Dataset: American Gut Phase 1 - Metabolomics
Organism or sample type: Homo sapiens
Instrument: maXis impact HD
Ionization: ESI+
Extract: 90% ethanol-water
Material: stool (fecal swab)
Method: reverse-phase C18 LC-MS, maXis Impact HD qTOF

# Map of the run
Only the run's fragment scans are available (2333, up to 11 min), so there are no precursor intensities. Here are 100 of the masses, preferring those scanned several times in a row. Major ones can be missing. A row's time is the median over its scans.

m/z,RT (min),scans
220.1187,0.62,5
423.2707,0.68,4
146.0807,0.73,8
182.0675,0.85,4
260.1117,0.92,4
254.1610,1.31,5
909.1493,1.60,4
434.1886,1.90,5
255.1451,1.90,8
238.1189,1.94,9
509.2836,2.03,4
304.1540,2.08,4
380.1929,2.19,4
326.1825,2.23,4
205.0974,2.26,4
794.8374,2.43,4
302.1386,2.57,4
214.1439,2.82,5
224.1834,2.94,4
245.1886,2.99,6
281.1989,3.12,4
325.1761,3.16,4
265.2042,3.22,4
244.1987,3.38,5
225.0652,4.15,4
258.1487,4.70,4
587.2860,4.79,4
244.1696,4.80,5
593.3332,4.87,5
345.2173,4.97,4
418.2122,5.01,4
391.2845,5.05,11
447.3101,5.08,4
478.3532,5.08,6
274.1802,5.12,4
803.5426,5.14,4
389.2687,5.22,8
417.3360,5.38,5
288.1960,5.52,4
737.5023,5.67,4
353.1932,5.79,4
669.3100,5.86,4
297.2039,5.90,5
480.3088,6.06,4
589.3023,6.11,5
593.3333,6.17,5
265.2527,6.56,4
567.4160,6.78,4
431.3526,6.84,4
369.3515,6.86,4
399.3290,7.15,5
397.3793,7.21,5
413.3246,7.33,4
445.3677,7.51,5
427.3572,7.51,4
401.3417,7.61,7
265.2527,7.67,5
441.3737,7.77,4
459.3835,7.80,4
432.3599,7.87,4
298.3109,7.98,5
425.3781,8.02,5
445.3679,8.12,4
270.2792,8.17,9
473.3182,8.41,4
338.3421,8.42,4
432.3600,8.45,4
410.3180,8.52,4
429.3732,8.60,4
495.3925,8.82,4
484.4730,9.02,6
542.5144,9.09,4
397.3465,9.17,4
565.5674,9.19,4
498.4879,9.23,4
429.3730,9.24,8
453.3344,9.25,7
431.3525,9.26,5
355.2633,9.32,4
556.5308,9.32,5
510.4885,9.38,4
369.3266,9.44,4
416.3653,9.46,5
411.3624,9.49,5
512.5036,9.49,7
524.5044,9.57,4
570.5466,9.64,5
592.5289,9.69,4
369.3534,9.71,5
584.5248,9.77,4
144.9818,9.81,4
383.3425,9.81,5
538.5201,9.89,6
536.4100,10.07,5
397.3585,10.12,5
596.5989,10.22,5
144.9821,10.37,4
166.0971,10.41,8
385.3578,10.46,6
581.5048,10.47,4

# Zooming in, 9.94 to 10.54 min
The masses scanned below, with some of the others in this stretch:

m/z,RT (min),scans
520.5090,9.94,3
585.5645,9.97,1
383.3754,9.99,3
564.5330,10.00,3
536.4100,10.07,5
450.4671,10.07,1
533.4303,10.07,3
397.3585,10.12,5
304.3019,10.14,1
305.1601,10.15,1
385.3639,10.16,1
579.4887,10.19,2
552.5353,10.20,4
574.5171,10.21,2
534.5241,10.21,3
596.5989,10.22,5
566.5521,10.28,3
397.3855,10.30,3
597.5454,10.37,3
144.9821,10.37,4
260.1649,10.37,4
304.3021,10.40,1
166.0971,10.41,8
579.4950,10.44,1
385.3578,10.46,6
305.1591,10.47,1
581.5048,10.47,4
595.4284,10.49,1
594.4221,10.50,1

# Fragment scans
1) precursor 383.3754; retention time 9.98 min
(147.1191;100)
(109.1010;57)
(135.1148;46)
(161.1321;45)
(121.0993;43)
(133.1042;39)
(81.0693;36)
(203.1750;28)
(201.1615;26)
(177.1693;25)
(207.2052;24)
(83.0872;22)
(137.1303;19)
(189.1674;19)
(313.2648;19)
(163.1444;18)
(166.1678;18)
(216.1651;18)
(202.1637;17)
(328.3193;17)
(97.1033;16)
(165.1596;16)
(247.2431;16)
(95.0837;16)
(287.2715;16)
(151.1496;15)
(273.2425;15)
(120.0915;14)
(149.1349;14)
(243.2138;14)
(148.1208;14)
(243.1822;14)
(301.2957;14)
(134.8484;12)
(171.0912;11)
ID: Fragments with one fitting formula: 171.0912 C11H11N2+, 163.1444 C7H19N2O2+, 161.1321 C12H17+, 109.1010 C8H13+, 81.0693 C6H9+.

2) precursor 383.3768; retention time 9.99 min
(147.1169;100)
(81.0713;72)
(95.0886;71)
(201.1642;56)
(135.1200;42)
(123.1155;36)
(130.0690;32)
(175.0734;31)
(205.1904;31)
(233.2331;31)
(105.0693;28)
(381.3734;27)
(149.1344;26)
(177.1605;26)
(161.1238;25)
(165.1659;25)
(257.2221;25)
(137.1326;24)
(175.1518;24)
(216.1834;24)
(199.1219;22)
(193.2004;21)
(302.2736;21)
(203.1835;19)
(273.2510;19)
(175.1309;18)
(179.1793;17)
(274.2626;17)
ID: Fragments with one fitting formula: 147.1169 C11H15+, 137.1326 C10H17+, 105.0693 C8H9+.

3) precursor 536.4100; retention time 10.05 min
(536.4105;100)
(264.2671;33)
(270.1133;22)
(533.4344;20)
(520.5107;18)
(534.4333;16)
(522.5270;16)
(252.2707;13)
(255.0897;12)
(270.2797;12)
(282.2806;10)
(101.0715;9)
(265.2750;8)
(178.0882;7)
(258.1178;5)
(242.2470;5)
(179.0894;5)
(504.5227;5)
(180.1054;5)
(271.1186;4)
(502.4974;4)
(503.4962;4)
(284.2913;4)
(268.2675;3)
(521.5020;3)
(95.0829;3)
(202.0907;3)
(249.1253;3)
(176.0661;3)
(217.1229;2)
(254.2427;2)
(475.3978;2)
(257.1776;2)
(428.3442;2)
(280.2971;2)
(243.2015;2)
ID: Ion formula probably C35H54NO3+. This scan alone may not settle the call.

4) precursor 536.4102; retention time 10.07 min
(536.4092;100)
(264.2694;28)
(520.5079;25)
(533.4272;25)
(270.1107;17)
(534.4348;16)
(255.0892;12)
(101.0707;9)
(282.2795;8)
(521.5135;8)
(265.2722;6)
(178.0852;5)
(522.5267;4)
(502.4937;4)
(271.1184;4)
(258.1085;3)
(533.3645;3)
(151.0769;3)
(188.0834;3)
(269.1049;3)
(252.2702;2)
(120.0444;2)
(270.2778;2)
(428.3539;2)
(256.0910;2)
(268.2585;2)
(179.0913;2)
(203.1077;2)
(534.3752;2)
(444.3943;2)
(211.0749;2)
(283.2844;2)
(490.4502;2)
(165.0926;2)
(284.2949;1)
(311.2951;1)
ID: Ion formula probably C35H54NO3+. This scan alone may not settle the call.

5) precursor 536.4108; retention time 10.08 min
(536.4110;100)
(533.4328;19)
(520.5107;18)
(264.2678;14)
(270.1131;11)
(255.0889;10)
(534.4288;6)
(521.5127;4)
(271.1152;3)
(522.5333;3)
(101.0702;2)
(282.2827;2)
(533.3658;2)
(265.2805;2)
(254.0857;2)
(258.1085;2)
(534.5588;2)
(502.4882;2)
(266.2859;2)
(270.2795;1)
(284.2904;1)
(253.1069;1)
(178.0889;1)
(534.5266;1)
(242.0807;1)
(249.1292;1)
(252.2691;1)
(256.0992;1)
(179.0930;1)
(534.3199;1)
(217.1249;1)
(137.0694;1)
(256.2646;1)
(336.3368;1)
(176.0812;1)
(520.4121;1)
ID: Ion formula probably C35H54NO3+. This scan alone may not settle the call.

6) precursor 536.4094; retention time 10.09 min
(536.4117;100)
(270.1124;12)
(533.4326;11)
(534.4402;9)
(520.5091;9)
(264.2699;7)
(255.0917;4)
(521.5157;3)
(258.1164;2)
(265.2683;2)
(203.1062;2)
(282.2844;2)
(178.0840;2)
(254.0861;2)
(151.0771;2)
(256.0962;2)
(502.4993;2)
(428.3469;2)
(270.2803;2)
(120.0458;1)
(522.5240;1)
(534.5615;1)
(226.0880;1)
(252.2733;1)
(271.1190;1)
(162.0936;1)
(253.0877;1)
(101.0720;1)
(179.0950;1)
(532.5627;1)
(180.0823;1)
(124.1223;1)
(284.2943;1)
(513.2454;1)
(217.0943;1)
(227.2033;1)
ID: Ion C35H54NO3+, likely [M+H]+ of C35H53NO3; structure open.

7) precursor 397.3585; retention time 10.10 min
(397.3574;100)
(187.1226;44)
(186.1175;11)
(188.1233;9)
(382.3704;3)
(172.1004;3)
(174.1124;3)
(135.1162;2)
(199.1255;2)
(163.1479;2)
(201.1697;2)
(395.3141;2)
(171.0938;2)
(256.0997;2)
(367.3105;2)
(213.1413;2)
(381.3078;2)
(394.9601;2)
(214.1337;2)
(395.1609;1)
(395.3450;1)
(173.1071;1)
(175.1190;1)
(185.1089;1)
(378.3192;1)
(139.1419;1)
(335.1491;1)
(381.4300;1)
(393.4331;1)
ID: Ion formula probably C27H45N2+. Confidence 0.57.
Peaks: 135.1162: C10H15+; 163.1479: C12H19+; 187.1226: C12H15N2+; 367.3105: C25H39N2+; 397.3574: precursor

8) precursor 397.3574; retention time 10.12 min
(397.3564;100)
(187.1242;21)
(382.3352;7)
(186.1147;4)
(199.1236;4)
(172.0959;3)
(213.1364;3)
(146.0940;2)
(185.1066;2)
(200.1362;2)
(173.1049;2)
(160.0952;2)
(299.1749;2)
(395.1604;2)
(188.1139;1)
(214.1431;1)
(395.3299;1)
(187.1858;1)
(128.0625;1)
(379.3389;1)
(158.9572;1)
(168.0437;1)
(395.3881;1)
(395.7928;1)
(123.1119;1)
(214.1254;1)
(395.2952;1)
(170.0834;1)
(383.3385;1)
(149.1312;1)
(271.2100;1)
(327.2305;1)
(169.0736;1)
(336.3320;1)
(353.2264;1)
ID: Ion formula probably C27H45N2+.

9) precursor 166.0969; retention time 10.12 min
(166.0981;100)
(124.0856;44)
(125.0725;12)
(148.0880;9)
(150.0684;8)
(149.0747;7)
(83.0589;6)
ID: Ion formula probably C8H12N3O+. This scan alone may not settle the call.

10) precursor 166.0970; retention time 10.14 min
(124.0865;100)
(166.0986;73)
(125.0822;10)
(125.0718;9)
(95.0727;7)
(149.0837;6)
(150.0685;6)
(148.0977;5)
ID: Ion C8H12N3O+, likely [M+H]+ of C8H11N3O; structure open. This scan alone may not settle the call. Confidence 0.78.
Ranked candidates for C8H11N3O [M+H]+: N-(2,5-dimethylpyrimidin-4-yl)acetamide, CC(=O)Nc1nc(C)ncc1C (in silico) 0.07; CC(=O)Nc1cnc(C)nc1C (in silico) 0.03; CC(=O)Nc1nc(C)cnc1C (in silico) 0.03; none of these 0.87
Peaks: 124.0865: C6H10N3+; 125.0718: C6H9N2O+; 166.0986: precursor

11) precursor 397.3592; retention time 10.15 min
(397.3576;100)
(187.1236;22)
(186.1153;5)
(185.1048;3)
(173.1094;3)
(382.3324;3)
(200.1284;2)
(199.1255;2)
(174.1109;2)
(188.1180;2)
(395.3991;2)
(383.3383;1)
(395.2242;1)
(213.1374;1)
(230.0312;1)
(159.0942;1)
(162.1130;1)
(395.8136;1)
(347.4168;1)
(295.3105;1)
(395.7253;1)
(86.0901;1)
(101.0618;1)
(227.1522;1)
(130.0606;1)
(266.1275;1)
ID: Candidate ion formulas, none certain: C27H45N2+ 0.17.

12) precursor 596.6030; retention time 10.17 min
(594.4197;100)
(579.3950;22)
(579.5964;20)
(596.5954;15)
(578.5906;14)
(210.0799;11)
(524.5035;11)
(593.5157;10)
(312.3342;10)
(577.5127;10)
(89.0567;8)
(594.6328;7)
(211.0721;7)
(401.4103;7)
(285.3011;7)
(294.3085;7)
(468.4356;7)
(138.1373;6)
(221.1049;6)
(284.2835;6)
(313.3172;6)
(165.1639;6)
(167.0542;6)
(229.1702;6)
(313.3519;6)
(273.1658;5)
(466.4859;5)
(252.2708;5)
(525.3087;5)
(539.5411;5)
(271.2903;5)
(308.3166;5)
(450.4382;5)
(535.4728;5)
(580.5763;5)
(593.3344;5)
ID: Precursor loses H2O to 578.5906. Fragments with one fitting formula: 165.1639 C12H21+.

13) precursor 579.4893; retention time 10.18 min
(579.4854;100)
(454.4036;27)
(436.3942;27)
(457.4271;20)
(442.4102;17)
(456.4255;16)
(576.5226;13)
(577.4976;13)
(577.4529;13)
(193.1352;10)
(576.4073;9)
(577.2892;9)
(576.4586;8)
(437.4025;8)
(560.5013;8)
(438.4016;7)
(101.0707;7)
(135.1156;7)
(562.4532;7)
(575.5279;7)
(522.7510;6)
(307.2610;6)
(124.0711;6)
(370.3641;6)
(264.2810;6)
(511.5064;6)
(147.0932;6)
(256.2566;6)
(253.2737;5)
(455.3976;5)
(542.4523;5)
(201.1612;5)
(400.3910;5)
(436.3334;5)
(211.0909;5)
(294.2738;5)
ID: Ion formula probably C38H63N2O2+.

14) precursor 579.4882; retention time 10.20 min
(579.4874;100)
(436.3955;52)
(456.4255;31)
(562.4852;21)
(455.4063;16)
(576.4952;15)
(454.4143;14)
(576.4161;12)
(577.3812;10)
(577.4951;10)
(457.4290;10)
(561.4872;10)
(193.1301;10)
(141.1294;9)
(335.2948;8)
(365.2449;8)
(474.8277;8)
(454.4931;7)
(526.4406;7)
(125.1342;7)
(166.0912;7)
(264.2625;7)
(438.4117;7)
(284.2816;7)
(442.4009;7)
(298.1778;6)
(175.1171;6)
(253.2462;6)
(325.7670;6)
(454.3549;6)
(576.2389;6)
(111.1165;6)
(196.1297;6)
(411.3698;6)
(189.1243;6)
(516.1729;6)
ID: Ion formula probably C38H63N2O2+. This scan alone may not settle the call.

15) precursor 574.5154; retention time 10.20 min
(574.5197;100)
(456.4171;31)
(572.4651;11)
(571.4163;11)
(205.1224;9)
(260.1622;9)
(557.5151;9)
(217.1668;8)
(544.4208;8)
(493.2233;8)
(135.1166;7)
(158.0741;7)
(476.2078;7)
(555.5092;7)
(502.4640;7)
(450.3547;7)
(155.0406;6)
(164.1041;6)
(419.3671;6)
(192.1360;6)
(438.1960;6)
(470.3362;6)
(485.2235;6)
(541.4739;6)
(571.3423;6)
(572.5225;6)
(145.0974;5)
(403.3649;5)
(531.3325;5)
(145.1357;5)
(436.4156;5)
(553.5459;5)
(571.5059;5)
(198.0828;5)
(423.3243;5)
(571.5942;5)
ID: Ion formula C35H69NNaO3+; adduct and structure open. This ion alone may not settle the call.

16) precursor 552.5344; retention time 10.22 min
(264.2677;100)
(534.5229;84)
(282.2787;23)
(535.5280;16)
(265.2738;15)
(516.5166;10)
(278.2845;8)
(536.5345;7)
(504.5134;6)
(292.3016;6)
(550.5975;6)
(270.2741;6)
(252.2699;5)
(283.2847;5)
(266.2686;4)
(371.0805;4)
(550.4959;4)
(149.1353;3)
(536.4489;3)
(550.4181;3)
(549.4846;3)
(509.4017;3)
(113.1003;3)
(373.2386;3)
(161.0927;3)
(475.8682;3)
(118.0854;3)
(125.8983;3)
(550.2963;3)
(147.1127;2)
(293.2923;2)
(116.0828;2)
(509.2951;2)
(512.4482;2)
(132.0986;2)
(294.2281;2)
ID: Cer 18:1;O2/17:0, C35H69NO3, [M+H]+; ceramide by its class-specific fragments.
Peaks: 264.2677: C18H34N+; 278.2845: C19H36N+; 282.2787: C18H36NO+; 504.5134: C34H66NO+; 534.5229: C35H68NO2+

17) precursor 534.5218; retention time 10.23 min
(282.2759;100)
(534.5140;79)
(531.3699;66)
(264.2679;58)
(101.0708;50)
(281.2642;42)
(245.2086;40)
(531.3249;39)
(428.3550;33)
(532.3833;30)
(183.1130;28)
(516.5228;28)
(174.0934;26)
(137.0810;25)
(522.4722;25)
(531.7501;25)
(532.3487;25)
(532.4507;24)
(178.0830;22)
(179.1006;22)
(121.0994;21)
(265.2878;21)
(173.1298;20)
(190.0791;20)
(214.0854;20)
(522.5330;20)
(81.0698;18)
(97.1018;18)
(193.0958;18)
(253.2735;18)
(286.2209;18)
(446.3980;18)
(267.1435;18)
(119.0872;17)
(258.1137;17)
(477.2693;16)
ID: Ion formula probably C35H68NO2+. This scan alone may not settle the call.

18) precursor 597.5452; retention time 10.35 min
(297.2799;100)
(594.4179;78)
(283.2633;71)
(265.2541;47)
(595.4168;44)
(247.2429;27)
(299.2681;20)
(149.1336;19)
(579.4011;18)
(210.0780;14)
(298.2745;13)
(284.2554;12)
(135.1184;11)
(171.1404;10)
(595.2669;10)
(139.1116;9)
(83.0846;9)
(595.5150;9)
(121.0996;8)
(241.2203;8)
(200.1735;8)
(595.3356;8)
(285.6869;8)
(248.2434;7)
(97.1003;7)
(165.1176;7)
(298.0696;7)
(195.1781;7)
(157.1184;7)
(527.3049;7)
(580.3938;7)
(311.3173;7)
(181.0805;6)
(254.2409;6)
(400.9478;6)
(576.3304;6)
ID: Ion formula C37H73O5+; adduct and structure open.

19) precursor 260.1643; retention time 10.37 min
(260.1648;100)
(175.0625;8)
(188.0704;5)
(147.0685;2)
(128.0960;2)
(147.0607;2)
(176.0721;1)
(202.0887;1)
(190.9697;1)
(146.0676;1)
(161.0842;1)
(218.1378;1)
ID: Ion formula probably C16H22NO2+. This scan alone may not settle the call. Confidence 0.77.
Ranked candidates for C16H21NO2 [M+H]+: 2-heptyl-3-hydroxy-4(1H)-Quinolone, CCCCCCCc1nc2ccccc2c(O)c1O 0.20; none of these 0.80
Peaks: 147.0685: C9H9NO+•; 161.0842: C10H11NO+•; 175.0625: C10H9NO2+•; 188.0704: C11H10NO2+; 260.1648: precursor

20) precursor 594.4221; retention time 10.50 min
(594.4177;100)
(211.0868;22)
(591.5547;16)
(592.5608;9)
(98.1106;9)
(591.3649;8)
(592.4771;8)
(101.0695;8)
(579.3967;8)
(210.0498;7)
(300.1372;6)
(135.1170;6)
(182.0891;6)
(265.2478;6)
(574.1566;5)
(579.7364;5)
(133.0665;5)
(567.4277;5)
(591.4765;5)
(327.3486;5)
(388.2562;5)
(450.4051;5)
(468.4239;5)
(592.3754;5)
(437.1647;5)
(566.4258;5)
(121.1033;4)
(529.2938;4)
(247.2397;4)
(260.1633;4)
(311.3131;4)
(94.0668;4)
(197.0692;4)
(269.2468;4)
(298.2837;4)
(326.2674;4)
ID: Precursor loses CO to 566.4258. Fragments with one fitting formula: 135.1170 C10H15+.

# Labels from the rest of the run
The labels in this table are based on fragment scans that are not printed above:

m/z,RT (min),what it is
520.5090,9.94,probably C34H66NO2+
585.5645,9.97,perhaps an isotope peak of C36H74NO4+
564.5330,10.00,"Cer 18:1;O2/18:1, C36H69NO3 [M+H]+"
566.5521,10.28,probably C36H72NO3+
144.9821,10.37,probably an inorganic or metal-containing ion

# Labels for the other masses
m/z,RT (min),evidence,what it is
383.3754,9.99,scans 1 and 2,unlabelled
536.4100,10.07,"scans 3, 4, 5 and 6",probably C35H53NO3 [M+H]+
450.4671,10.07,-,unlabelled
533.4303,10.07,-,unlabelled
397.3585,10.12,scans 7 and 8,tentatively C27H45N2+
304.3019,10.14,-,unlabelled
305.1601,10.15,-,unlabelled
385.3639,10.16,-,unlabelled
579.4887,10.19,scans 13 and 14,tentatively C38H63N2O2+
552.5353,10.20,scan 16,"Cer 18:1;O2/17:0, C35H69NO3 [M+H]+"
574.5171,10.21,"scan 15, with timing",probably [M+Na]+ of the molecule that gives 552.5353 (Cer 18:1;O2/17:0)
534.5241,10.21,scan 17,tentatively C35H68NO2+
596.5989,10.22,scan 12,unlabelled
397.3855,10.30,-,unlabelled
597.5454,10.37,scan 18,probably C37H73O5+
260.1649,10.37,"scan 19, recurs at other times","tentatively C16H22NO2+ (perhaps background, or a peak's tail)"
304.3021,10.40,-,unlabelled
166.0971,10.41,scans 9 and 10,probably C8H11N3O [M+H]+
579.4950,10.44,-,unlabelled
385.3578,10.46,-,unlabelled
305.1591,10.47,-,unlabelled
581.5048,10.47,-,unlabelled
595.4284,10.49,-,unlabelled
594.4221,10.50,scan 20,unlabelled

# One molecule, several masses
- At 10.20 min, 2 masses probably come from one molecule, Cer 18:1;O2/17:0 (C35H69NO3): 552.5353 [M+H]+ and 574.5171 [M+Na]+.